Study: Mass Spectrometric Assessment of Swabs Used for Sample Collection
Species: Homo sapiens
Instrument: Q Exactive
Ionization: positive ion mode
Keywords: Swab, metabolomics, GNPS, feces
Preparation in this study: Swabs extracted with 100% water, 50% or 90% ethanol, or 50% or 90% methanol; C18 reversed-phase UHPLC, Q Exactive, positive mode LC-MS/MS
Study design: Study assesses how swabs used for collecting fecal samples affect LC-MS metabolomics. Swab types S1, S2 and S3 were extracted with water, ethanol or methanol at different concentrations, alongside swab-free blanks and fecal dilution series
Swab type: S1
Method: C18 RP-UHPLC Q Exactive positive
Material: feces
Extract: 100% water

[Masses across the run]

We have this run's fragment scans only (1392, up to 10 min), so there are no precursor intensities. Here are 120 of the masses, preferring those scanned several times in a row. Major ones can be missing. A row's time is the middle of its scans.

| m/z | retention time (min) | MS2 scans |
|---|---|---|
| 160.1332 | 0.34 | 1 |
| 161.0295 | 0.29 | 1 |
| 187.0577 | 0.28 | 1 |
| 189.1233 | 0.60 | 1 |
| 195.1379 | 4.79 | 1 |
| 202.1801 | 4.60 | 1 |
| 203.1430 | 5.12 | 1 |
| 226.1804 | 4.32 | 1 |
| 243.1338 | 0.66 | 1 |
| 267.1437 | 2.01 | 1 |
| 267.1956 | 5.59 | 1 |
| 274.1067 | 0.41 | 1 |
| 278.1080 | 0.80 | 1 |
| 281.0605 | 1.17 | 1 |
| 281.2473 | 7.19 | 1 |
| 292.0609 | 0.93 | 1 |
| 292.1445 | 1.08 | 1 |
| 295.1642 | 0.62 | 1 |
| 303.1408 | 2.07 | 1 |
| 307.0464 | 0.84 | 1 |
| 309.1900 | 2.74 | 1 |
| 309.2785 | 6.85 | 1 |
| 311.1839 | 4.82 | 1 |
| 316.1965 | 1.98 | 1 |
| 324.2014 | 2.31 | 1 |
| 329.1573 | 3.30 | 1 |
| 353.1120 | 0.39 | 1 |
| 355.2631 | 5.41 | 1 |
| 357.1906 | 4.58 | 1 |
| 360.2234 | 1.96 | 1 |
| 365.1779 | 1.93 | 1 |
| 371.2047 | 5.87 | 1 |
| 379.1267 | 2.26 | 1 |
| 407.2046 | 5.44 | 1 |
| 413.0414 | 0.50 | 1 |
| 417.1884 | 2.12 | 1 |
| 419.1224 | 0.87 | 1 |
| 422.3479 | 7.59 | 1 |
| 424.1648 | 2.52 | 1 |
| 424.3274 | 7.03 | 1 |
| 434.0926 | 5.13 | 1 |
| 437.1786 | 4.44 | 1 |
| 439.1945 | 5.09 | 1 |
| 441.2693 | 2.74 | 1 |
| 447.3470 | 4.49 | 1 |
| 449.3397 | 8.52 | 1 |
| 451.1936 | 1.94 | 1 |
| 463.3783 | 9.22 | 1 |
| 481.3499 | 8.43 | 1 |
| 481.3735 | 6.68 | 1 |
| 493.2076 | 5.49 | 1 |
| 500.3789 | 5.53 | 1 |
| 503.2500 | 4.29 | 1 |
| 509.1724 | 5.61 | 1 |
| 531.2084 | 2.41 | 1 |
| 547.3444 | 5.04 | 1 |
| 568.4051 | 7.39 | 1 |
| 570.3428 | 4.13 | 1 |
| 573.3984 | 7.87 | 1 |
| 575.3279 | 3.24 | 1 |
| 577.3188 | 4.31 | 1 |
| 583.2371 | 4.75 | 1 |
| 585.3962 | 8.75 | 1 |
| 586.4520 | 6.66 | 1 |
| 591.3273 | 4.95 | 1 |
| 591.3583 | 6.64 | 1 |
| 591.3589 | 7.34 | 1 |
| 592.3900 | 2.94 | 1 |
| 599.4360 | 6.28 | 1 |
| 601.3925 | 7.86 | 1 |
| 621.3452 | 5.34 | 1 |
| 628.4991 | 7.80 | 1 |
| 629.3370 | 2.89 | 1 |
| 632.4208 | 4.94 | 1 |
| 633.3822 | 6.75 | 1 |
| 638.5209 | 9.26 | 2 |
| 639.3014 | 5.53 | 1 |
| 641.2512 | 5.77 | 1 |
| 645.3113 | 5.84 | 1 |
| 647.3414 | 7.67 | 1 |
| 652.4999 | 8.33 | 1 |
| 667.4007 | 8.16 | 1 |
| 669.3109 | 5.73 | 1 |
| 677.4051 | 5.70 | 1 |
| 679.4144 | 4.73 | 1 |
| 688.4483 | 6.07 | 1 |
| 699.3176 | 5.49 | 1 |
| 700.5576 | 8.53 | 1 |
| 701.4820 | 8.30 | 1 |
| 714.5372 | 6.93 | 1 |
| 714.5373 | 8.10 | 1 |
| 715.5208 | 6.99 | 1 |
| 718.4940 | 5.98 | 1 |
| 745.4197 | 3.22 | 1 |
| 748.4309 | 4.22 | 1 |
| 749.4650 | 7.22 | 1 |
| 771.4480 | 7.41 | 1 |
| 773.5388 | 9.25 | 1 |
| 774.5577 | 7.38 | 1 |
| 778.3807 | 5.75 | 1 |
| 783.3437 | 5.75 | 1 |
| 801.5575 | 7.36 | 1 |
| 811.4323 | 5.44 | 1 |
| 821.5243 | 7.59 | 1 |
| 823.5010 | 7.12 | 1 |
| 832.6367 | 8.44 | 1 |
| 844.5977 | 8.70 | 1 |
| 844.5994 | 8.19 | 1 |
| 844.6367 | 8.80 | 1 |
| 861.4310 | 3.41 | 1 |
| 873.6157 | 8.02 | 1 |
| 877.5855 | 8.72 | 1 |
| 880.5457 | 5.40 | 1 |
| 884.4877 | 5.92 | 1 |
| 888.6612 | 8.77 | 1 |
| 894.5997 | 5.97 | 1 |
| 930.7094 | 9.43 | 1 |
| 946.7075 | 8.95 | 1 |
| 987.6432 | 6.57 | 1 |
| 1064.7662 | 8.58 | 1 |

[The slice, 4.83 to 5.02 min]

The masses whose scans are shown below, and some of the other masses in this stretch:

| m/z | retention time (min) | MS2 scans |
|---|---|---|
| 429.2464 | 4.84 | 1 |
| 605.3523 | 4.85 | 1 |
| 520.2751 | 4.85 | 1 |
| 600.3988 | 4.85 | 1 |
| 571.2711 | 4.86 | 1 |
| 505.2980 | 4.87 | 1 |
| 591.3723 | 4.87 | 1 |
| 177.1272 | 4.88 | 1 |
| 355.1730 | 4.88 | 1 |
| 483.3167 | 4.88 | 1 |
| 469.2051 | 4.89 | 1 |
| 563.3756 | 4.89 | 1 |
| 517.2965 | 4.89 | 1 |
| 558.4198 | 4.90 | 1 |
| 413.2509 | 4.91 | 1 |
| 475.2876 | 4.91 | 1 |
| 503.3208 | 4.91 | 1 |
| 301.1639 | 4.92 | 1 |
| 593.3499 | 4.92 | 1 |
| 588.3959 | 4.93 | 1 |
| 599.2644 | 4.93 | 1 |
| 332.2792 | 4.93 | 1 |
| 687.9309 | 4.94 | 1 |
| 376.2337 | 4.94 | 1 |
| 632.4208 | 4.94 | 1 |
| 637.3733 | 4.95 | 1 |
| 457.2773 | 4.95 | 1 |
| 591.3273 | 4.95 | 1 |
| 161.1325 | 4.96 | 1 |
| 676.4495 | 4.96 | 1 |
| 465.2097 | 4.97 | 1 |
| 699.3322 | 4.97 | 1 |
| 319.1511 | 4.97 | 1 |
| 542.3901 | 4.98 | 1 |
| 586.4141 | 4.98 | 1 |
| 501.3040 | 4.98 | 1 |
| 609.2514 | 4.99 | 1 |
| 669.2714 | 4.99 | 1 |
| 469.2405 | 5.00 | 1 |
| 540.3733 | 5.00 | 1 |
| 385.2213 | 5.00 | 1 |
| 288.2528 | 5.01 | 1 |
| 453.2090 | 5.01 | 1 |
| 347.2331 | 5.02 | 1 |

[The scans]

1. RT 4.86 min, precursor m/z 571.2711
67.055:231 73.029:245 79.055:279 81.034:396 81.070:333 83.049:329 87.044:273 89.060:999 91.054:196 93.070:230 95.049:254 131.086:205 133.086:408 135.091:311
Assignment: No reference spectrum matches. No formula scored well. Small ions: 131.086 C10H11+, 95.049 C6H7O+, 93.070 C7H9+, 91.054 C7H7+, 89.060 C4H9O2+, 87.044 C4H7O2+, 83.049 C5H7O+, 81.070 C6H9+, 81.034 C5H5O+, 79.055 C6H7+, 73.029 C3H5O2+, 67.055 C5H7+. Commonly read as 91.054 (benzyl or tropylium), 89.060 (polyethylene glycol unit), though other structures fit.

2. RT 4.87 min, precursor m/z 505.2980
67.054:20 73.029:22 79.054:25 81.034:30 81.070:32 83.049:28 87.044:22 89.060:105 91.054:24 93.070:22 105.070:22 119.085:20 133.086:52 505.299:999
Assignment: Ion C23H46NaO10+, likely [M+Na]+ of C23H46O10; structure open. This ion alone may not settle the call.
Peak formulas, by exact mass:
- 67.054 C5H7+
- 73.029 C3H5O2+
- 79.054 C6H7+
- 81.034 C5H5O+
- 81.070 C6H9+
- 83.049 C5H7O+
- 87.044 C4H7O2+
- 89.060 C4H9O2+
- 91.054 C7H7+
- 93.070 C7H9+
- 105.070 C8H9+
- 119.085 C9H11+
- 505.299 C23H46NaO10+ precursor

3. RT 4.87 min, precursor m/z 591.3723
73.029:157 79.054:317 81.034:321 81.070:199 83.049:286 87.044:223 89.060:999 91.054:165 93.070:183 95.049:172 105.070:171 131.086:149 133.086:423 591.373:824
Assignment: Ion C28H56NaO11+, likely [M+Na]+ of C28H56O11; structure open. This ion alone may not settle the call.
Peak formulas, by exact mass:
- 73.029 C3H5O2+
- 79.054 C6H7+
- 81.034 C5H5O+
- 81.070 C6H9+
- 83.049 C5H7O+
- 87.044 C4H7O2+
- 89.060 C4H9O2+
- 91.054 C7H7+
- 93.070 C7H9+
- 95.049 C6H7O+
- 105.070 C8H9+
- 131.086 C10H11+
- 591.373 C28H56NaO11+ precursor

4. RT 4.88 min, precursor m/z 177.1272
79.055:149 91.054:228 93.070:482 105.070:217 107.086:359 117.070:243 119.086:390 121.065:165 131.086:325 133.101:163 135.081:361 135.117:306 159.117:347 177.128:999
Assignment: Ion formula C12H17O+; adduct and structure open.
Peak formulas, by exact mass:
- 79.055 C6H7+
- 91.054 C7H7+
- 93.070 C7H9+
- 105.070 C8H9+
- 107.086 C8H11+
- 117.070 C9H9+
- 119.086 C9H11+
- 121.065 C8H9O+
- 131.086 C10H11+
- 135.081 C9H11O+
- 135.117 C10H15+
- 159.117 C12H15+
- 177.128 C12H17O+ precursor

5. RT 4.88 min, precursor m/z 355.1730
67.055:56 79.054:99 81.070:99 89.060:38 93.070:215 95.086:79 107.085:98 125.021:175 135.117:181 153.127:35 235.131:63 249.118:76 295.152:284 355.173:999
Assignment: Ion C16H28NaO7+, likely [M+Na]+ of C16H28O7; structure open.
Peak formulas, by exact mass:
- 67.055 C5H7+
- 79.054 C6H7+
- 81.070 C6H9+
- 89.060 C4H9O2+
- 93.070 C7H9+
- 95.086 C7H11+
- 107.085 C8H11+
- 125.021 C4H6NaO3+
- 135.117 C10H15+
- 153.127 C10H17O+
- 235.131 C12H20NaO3+
- 295.152 C14H24NaO5+
- 355.173 C16H28NaO7+ precursor

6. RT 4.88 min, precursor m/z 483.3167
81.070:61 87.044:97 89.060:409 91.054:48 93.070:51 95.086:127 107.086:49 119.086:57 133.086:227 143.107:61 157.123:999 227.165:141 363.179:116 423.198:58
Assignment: Elutes with scan 2, and together they fit one molecule, C23H46O10, as [M+Na]+ there and [M+H]+ here. That would make the ion C23H47O10+.
Peak formulas, by exact mass:
- 81.070 C6H9+
- 87.044 C4H7O2+
- 89.060 C4H9O2+
- 91.054 C7H7+
- 93.070 C7H9+
- 95.086 C7H11+
- 107.086 C8H11+
- 119.086 C9H11+
- 143.107 C8H15O2+
- 157.123 C9H17O2+
- 227.165 C13H23O3+

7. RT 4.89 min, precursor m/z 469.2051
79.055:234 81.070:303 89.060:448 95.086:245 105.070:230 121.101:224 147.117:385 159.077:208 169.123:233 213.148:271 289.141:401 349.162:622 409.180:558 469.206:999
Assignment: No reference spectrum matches. No formula scored well. Neutral losses: C6H12O6 to 289.141. Small ions: 169.123 C10H17O2+, 159.077 C6H11N2O3+, 147.117 C11H15+, 121.101 C9H13+, 105.070 C8H9+, 95.086 C7H11+, 89.060 C4H9O2+, 81.070 C6H9+, 79.055 C6H7+. Commonly read as 89.060 (polyethylene glycol unit), though other structures fit.

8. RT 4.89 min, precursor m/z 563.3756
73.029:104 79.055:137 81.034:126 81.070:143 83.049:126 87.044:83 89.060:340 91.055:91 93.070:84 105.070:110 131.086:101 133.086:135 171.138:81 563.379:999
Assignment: Likely PPG (9), CC(O)COC(C)COC(C)COC(C)COC(C)COC(C)COC(C)COC(C)COC(C)CO (C27H56O10, [M+Na]+). This ion alone may not settle the call.
Peak formulas, by exact mass:
- 73.029 C3H5O2+
- 79.055 C6H7+
- 81.034 C5H5O+
- 81.070 C6H9+
- 83.049 C5H7O+
- 87.044 C4H7O2+
- 89.060 C4H9O2+
- 91.055 C7H7+
- 93.070 C7H9+
- 105.070 C8H9+
- 131.086 C10H11+
- 171.138 C10H19O2+
- 563.379 C27H56NaO10+ precursor

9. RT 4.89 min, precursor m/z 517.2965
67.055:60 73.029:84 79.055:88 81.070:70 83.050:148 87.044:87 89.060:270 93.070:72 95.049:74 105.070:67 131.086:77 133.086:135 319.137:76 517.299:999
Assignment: Ion formula probably C24H46NaO10+. This ion alone may not settle the call.
Peak formulas, by exact mass:
- 67.055 C5H7+
- 73.029 C3H5O2+
- 79.055 C6H7+
- 81.070 C6H9+
- 83.050 C5H7O+
- 87.044 C4H7O2+
- 89.060 C4H9O2+
- 93.070 C7H9+
- 95.049 C6H7O+
- 105.070 C8H9+
- 131.086 C10H11+
- 319.137 C12H24NaO8+
- 517.299 C24H46NaO10+ precursor

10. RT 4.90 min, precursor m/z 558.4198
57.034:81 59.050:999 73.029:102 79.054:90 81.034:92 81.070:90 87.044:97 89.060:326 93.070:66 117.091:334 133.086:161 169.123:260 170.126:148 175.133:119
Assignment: Comes out with scan 8, and the two masses fit one molecule, C27H56O10, as [M+Na]+ there and [M+NH4]+ here. Likely PPG (9), CC(O)COC(C)COC(C)COC(C)COC(C)COC(C)COC(C)COC(C)COC(C)CO (C27H56O10, [M+NH4]+).
Chance of each structure for C27H56O10 [M+NH4]+:
- PPG (9), CC(O)COC(C)COC(C)COC(C)COC(C)COC(C)COC(C)COC(C)COC(C)CO 0.81
- not listed 0.19
Peak formulas, by exact mass:
- 57.034 C3H5O+
- 59.050 C3H7O+
- 73.029 C3H5O2+
- 79.054 C6H7+
- 81.034 C5H5O+
- 81.070 C6H9+
- 87.044 C4H7O2+
- 89.060 C4H9O2+
- 93.070 C7H9+
- 117.091 C6H13O2+
- 169.123 C10H17O2+
- 175.133 C9H19O3+

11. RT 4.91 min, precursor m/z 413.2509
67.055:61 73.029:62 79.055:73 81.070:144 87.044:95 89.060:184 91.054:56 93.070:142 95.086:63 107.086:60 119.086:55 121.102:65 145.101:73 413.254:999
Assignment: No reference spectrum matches. Tentative formulas, best first: C20H38NaO7+ 0.15; C26H37O2S+ 0.12. Small ions: 145.101 C11H13+, 121.102 C9H13+, 119.086 C9H11+, 107.086 C8H11+, 95.086 C7H11+, 93.070 C7H9+, 91.054 C7H7+, 89.060 C4H9O2+, 87.044 C4H7O2+, 81.070 C6H9+, 79.055 C6H7+, 73.029 C3H5O2+, 67.055 C5H7+. Commonly read as 91.054 (benzyl or tropylium), 89.060 (polyethylene glycol unit), though other structures fit.

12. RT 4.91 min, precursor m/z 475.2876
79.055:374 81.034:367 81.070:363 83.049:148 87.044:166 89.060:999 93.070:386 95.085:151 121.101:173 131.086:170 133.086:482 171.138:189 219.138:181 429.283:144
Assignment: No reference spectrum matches. No formula scored well. Neutral losses: CH2O2 to 429.283. Small ions: 171.138 C10H19O2+, 131.086 C10H11+, 121.101 C9H13+, 95.085 C7H11+, 93.070 C7H9+, 89.060 C4H9O2+, 87.044 C4H7O2+, 83.049 C5H7O+, 81.070 C6H9+, 81.034 C5H5O+, 79.055 C6H7+. Commonly read as 89.060 (polyethylene glycol unit), though other structures fit.

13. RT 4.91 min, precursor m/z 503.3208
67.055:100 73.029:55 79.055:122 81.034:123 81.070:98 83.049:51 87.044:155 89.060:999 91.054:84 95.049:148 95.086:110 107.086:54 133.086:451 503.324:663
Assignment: Ion formula probably C27H43N4O5+. This spectrum alone may not be enough to confirm it.
Peak formulas, by exact mass:
- 67.055 C5H7+
- 73.029 C3H5O2+
- 79.055 C6H7+
- 81.034 C5H5O+
- 81.070 C6H9+
- 83.049 C5H7O+
- 87.044 C4H7O2+
- 91.054 C7H7+
- 95.049 C6H7O+
- 95.086 C7H11+
- 107.086 C8H11+
- 503.324 C27H43N4O5+ precursor

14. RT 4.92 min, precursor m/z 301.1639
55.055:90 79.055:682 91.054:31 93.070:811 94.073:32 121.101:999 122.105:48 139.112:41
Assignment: Ion C15H25O6+, likely [M+H]+ of C15H24O6; structure open.
Peak formulas, by exact mass:
- 55.055 C4H7+
- 79.055 C6H7+
- 93.070 C7H9+
- 121.101 C9H13+
- 139.112 C9H15O+

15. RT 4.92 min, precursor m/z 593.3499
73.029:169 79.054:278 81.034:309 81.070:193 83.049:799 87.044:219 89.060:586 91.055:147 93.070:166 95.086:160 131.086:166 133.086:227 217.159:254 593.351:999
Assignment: Ion C27H54NaO12+, likely [M+Na]+ of C27H54O12; structure open. This ion alone may not settle the call.
Peak formulas, by exact mass:
- 73.029 C3H5O2+
- 79.054 C6H7+
- 81.034 C5H5O+
- 81.070 C6H9+
- 83.049 C5H7O+
- 87.044 C4H7O2+
- 89.060 C4H9O2+
- 91.055 C7H7+
- 93.070 C7H9+
- 95.086 C7H11+
- 131.086 C10H11+
- 217.159 C15H21O+
- 593.351 C27H54NaO12+ precursor

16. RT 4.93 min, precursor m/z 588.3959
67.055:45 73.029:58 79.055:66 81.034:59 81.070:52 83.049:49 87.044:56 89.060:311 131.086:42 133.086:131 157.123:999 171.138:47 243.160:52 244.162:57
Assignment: Comes out with scan 15, and the two masses fit one molecule, C27H54O12, as [M+Na]+ there and [M+NH4]+ here. The ion is then C27H58NO12+.
Chance of each structure for C27H54O12 [M+NH4]+:
- CCCCCCC(=O)OCCOCCOCCOCCOCCOCCOCCOCCOCCOCCO 0.43
- not listed 0.57
Peak formulas, by exact mass:
- 67.055 C5H7+
- 73.029 C3H5O2+
- 79.055 C6H7+
- 81.034 C5H5O+
- 81.070 C6H9+
- 83.049 C5H7O+
- 87.044 C4H7O2+
- 89.060 C4H9O2+
- 131.086 C10H11+
- 157.123 C9H17O2+
- 171.138 C10H19O2+
- 243.160 C13H23O4+

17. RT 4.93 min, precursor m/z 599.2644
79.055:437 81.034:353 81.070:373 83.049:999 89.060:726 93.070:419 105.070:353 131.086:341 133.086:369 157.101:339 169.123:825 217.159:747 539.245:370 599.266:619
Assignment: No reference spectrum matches. Tentative formulas, best first: C36H39O8+ 0.58; C24H43N2O15+ 0.30. The first would be C36H38O8 as [M+H]+. Under C36H39O8+: assigned product ions: 539.245 C34H35O6+, 217.159 C15H21O+, 169.123 C10H17O2+, 157.101 C12H13+, 131.086 C10H11+, 105.070 C8H9+, 93.070 C7H9+, 83.049 C5H7O+, 81.070 C6H9+, 81.034 C5H5O+, 79.055 C6H7+. Neutral losses: C2H4O2 to 539.245.

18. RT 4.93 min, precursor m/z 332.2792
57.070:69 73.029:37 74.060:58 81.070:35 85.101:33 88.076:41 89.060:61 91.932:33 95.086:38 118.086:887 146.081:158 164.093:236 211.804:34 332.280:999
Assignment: Ion formula C18H38NO4+; adduct and structure open.
Peak formulas, by exact mass:
- 57.070 C4H9+
- 73.029 C3H5O2+
- 74.060 C3H8NO+
- 88.076 C4H10NO+
- 95.086 C7H11+
- 118.086 C5H12NO2+
- 146.081 C6H12NO3+
- 164.093 C6H14NO4+
- 332.280 C18H38NO4+ precursor

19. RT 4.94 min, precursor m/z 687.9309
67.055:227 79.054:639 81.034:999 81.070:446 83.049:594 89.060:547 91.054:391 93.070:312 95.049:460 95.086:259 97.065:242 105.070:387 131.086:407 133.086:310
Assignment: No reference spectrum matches. No formula scored well. Small ions: 131.086 C10H11+, 105.070 C8H9+, 97.065 C6H9O+, 95.086 C7H11+, 95.049 C6H7O+, 93.070 C7H9+, 91.054 C7H7+, 89.060 C4H9O2+, 83.049 C5H7O+, 81.070 C6H9+, 81.034 C5H5O+, 79.054 C6H7+, 67.055 C5H7+. Commonly read as 91.054 (benzyl or tropylium), 89.060 (polyethylene glycol unit), though other structures fit.

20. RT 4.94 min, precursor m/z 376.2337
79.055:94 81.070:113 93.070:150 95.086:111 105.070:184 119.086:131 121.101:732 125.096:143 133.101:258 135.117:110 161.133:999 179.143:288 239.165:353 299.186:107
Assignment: Ion C18H34NO7+, likely [M+NH4]+ of C18H30O7; structure open.
Peak formulas, by exact mass:
- 79.055 C6H7+
- 81.070 C6H9+
- 93.070 C7H9+
- 95.086 C7H11+
- 105.070 C8H9+
- 119.086 C9H11+
- 121.101 C9H13+
- 125.096 C8H13O+
- 135.117 C10H15+
- 161.133 C12H17+
- 179.143 C12H19O+
- 239.165 C14H23O3+
- 299.186 C16H27O5+

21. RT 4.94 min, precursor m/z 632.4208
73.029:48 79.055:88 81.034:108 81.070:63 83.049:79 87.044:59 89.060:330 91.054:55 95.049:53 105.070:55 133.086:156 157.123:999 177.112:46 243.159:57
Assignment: Tentatively CCCCCCC(=O)OCCOCCOCCOCCOCCOCCOCCOCCOCCOCCOCCO or a related isomer (C29H58O13, [M+NH4]+).
Chance of each structure for C29H58O13 [M+NH4]+:
- CCCCCCC(=O)OCCOCCOCCOCCOCCOCCOCCOCCOCCOCCOCCO 0.36
- not listed 0.64
Peak formulas, by exact mass:
- 73.029 C3H5O2+
- 79.055 C6H7+
- 81.034 C5H5O+
- 81.070 C6H9+
- 83.049 C5H7O+
- 87.044 C4H7O2+
- 89.060 C4H9O2+
- 91.054 C7H7+
- 95.049 C6H7O+
- 105.070 C8H9+
- 157.123 C9H17O2+
- 243.159 C13H23O4+

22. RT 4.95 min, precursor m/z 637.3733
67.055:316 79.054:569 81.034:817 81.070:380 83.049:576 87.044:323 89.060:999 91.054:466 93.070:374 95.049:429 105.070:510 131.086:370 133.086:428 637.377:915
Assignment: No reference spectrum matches. Tentative formulas, best first: C38H53O8+ 0.82. The first would be C38H52O8 as [M+H]+. Under C38H53O8+: assigned product ions: 131.086 C10H11+, 105.070 C8H9+, 95.049 C6H7O+, 93.070 C7H9+, 91.054 C7H7+, 87.044 C4H7O2+, 83.049 C5H7O+, 81.070 C6H9+, 81.034 C5H5O+, 79.054 C6H7+, 67.055 C5H7+.

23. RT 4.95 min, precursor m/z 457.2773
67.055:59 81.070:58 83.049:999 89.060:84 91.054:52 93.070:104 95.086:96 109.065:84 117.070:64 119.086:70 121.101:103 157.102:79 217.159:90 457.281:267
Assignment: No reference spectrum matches. Tentative formulas, best first: C22H42NaO8+ 0.25. Small ions: 157.102 C12H13+, 121.101 C9H13+, 119.086 C9H11+, 117.070 C9H9+, 109.065 C7H9O+, 95.086 C7H11+, 93.070 C7H9+, 91.054 C7H7+, 89.060 C4H9O2+, 83.049 C5H7O+, 81.070 C6H9+, 67.055 C5H7+.

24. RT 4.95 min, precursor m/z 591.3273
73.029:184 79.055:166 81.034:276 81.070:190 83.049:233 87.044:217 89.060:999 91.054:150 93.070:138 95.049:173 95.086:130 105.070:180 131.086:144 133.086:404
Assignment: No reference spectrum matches. No formula scored well. Small ions: 131.086 C10H11+, 105.070 C8H9+, 95.086 C7H11+, 95.049 C6H7O+, 93.070 C7H9+, 91.054 C7H7+, 89.060 C4H9O2+, 87.044 C4H7O2+, 83.049 C5H7O+, 81.070 C6H9+, 81.034 C5H5O+, 79.055 C6H7+, 73.029 C3H5O2+. Commonly read as 91.054 (benzyl or tropylium), 89.060 (polyethylene glycol unit), though other structures fit.

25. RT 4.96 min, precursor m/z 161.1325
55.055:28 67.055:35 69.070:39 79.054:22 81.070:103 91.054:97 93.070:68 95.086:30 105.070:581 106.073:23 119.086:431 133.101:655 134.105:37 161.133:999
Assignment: Ion formula C12H17+; adduct and structure open. Possibly formed in the source.
Peak formulas, by exact mass:
- 55.055 C4H7+
- 67.055 C5H7+
- 69.070 C5H9+
- 81.070 C6H9+
- 91.054 C7H7+
- 93.070 C7H9+
- 95.086 C7H11+
- 105.070 C8H9+
- 119.086 C9H11+
- 161.133 C12H17+ precursor

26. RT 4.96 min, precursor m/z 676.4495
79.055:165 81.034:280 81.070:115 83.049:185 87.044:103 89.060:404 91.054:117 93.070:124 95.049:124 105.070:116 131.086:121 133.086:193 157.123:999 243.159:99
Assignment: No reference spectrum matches. No formula scored well. Small ions: 157.123 C9H17O2+, 131.086 C10H11+, 105.070 C8H9+, 95.049 C6H7O+, 93.070 C7H9+, 91.054 C7H7+, 89.060 C4H9O2+, 87.044 C4H7O2+, 83.049 C5H7O+, 81.070 C6H9+, 81.034 C5H5O+, 79.055 C6H7+. Commonly read as 89.060 (polyethylene glycol unit), though other structures fit.

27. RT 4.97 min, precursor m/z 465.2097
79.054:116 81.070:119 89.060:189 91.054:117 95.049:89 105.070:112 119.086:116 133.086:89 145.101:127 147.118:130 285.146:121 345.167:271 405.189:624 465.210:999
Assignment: Ion C22H34NaO9+, likely [M+Na]+ of C22H34O9; structure open.
Peak formulas, by exact mass:
- 79.054 C6H7+
- 81.070 C6H9+
- 89.060 C4H9O2+
- 91.054 C7H7+
- 95.049 C6H7O+
- 105.070 C8H9+
- 119.086 C9H11+
- 145.101 C11H13+
- 147.118 C11H15+
- 285.146 C16H22NaO3+
- 345.167 C18H26NaO5+
- 405.189 C20H30NaO7+
- 465.210 C22H34NaO9+ precursor

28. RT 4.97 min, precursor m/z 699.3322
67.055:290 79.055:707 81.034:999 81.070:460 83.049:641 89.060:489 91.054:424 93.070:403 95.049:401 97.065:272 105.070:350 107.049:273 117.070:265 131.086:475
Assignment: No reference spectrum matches. No formula scored well. Small ions: 131.086 C10H11+, 117.070 C9H9+, 107.049 C7H7O+, 105.070 C8H9+, 97.065 C6H9O+, 95.049 C6H7O+, 93.070 C7H9+, 91.054 C7H7+, 89.060 C4H9O2+, 83.049 C5H7O+, 81.070 C6H9+, 81.034 C5H5O+, 79.055 C6H7+, 67.055 C5H7+. Commonly read as 91.054 (benzyl or tropylium), 89.060 (polyethylene glycol unit), though other structures fit.

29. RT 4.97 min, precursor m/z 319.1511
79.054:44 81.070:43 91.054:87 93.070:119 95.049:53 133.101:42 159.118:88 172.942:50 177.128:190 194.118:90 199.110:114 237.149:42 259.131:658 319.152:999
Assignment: Ion formula probably C16H24NaO5+.
Peak formulas, by exact mass:
- 79.054 C6H7+
- 81.070 C6H9+
- 91.054 C7H7+
- 93.070 C7H9+
- 95.049 C6H7O+
- 159.118 C12H15+
- 177.128 C12H17O+
- 199.110 C12H16NaO+
- 237.149 C14H21O3+
- 259.131 C14H20NaO3+
- 319.152 C16H24NaO5+ precursor

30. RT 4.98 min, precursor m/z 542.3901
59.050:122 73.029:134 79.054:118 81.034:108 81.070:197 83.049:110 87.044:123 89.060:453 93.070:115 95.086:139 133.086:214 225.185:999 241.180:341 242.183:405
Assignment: Ion C26H56NO10+, likely [M+NH4]+ of C26H52O10; structure open.
Peak formulas, by exact mass:
- 59.050 C3H7O+
- 73.029 C3H5O2+
- 79.054 C6H7+
- 81.034 C5H5O+
- 81.070 C6H9+
- 83.049 C5H7O+
- 87.044 C4H7O2+
- 89.060 C4H9O2+
- 93.070 C7H9+
- 95.086 C7H11+
- 225.185 C14H25O2+
- 241.180 C14H25O3+

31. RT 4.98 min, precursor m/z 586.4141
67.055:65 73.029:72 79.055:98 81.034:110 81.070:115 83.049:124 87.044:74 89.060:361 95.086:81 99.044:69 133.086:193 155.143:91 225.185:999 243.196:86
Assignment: Ion C28H60NO11+, likely [M+NH4]+ of C28H56O11; structure open. A better scan would help confirm this.
Peak formulas, by exact mass:
- 67.055 C5H7+
- 73.029 C3H5O2+
- 79.055 C6H7+
- 81.034 C5H5O+
- 81.070 C6H9+
- 83.049 C5H7O+
- 87.044 C4H7O2+
- 89.060 C4H9O2+
- 95.086 C7H11+
- 99.044 C5H7O2+
- 155.143 C10H19O+
- 225.185 C14H25O2+
- 243.196 C14H27O3+

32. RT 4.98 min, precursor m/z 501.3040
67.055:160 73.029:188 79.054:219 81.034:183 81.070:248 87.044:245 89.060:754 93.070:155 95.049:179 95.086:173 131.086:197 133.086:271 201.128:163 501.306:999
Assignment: Ion formula probably C24H46NaO9+. This ion alone may not settle the call.
Peak formulas, by exact mass:
- 67.055 C5H7+
- 73.029 C3H5O2+
- 79.054 C6H7+
- 81.034 C5H5O+
- 81.070 C6H9+
- 87.044 C4H7O2+
- 89.060 C4H9O2+
- 93.070 C7H9+
- 95.049 C6H7O+
- 95.086 C7H11+
- 131.086 C10H11+
- 201.128 C14H17O+
- 501.306 C24H46NaO9+ precursor

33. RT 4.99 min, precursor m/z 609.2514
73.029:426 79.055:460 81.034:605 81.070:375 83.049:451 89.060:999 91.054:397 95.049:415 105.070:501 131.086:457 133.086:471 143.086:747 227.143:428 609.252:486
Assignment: Ion C28H42NaO13+, likely [M+Na]+ of C28H42O13; structure open.
Peak formulas, by exact mass:
- 73.029 C3H5O2+
- 79.055 C6H7+
- 81.034 C5H5O+
- 81.070 C6H9+
- 83.049 C5H7O+
- 89.060 C4H9O2+
- 91.054 C7H7+
- 95.049 C6H7O+
- 105.070 C8H9+
- 131.086 C10H11+
- 143.086 C11H11+
- 227.143 C16H19O+
- 609.252 C28H42NaO13+ precursor

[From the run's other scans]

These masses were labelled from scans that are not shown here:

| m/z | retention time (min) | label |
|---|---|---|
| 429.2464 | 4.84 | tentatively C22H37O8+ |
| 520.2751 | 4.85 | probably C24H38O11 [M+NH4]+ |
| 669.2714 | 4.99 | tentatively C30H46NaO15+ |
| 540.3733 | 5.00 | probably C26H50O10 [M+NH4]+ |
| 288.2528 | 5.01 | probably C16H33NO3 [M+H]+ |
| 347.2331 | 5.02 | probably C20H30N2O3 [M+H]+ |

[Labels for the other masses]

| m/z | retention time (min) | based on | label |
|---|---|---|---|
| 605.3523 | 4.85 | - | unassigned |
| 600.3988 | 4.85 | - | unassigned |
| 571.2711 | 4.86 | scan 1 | unassigned |
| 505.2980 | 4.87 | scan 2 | probably C23H46O10 [M+Na]+ |
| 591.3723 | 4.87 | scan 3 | probably C28H56O11 [M+Na]+ |
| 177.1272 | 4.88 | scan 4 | C12H17O+ |
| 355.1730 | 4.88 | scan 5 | probably C16H28O7 [M+Na]+ |
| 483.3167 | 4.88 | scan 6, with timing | probably [M+H]+ of the molecule that gives 505.2980 (C23H46O10) |
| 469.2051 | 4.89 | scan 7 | unassigned |
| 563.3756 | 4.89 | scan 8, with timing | probably [M+Na]+ of the molecule that gives 558.4198 (likely PPG (9)), usually a lab contaminant |
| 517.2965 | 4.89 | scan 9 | tentatively C24H46NaO10+ |
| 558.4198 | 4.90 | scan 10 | likely PPG (9), C27H56O10 [M+NH4]+, usually a lab contaminant |
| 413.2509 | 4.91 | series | likely a PEG-type polymer or detergent, one of a series with steps of C2H4O |
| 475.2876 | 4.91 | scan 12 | unassigned |
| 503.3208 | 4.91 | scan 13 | tentatively C27H43N4O5+ |
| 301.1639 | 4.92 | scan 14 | probably C15H24O6 [M+H]+ |
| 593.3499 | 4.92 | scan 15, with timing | probably [M+Na]+ of the molecule that gives 588.3959 (C27H54O12) |
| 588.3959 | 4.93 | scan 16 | probably C27H54O12 [M+NH4]+ |
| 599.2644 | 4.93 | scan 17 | unassigned |
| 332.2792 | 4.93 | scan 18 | C18H38NO4+ |
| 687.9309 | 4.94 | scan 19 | unassigned |
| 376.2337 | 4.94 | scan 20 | probably C18H30O7 [M+NH4]+ |
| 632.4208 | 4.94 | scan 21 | tentatively CCCCCCC(=O)OCCOCCOCCOCCOCCOCCOCCOCCOCCOCCOCCO or an isomer, C29H58O13 [M+NH4]+, usually a lab contaminant |
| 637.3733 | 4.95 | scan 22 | unassigned |
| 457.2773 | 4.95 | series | likely a PEG-type polymer or detergent, one of a series with steps of C2H4O |
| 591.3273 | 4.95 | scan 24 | unassigned |
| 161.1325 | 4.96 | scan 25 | C12H17+ |
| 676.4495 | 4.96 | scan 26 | unassigned |
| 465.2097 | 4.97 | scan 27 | probably C22H34O9 [M+Na]+ |
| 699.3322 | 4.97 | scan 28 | unassigned |
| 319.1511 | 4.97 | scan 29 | tentatively C16H24NaO5+ |
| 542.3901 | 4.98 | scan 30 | probably C26H52O10 [M+NH4]+ |
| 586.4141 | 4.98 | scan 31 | probably C28H56O11 [M+NH4]+ |
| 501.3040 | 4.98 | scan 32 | tentatively C24H46NaO9+, in a PEG-type series, so probably a contaminant |
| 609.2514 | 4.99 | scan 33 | probably C28H42O13 [M+Na]+ |
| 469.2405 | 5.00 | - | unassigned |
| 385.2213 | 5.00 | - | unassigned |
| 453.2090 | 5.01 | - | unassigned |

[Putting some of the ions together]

- At 4.87 min, 2 masses probably come from one molecule, C23H46O10: 505.2980 [M+Na]+ and 483.3167 [M+H]+.
- At 4.90 min, 2 masses probably come from one molecule, likely PPG (9) (C27H56O10), usually a lab contaminant: 558.4198 [M+NH4]+ and 563.3756 [M+Na]+.
- At 4.93 min, 2 masses probably come from one molecule, C27H54O12: 588.3959 [M+NH4]+ and 593.3499 [M+Na]+.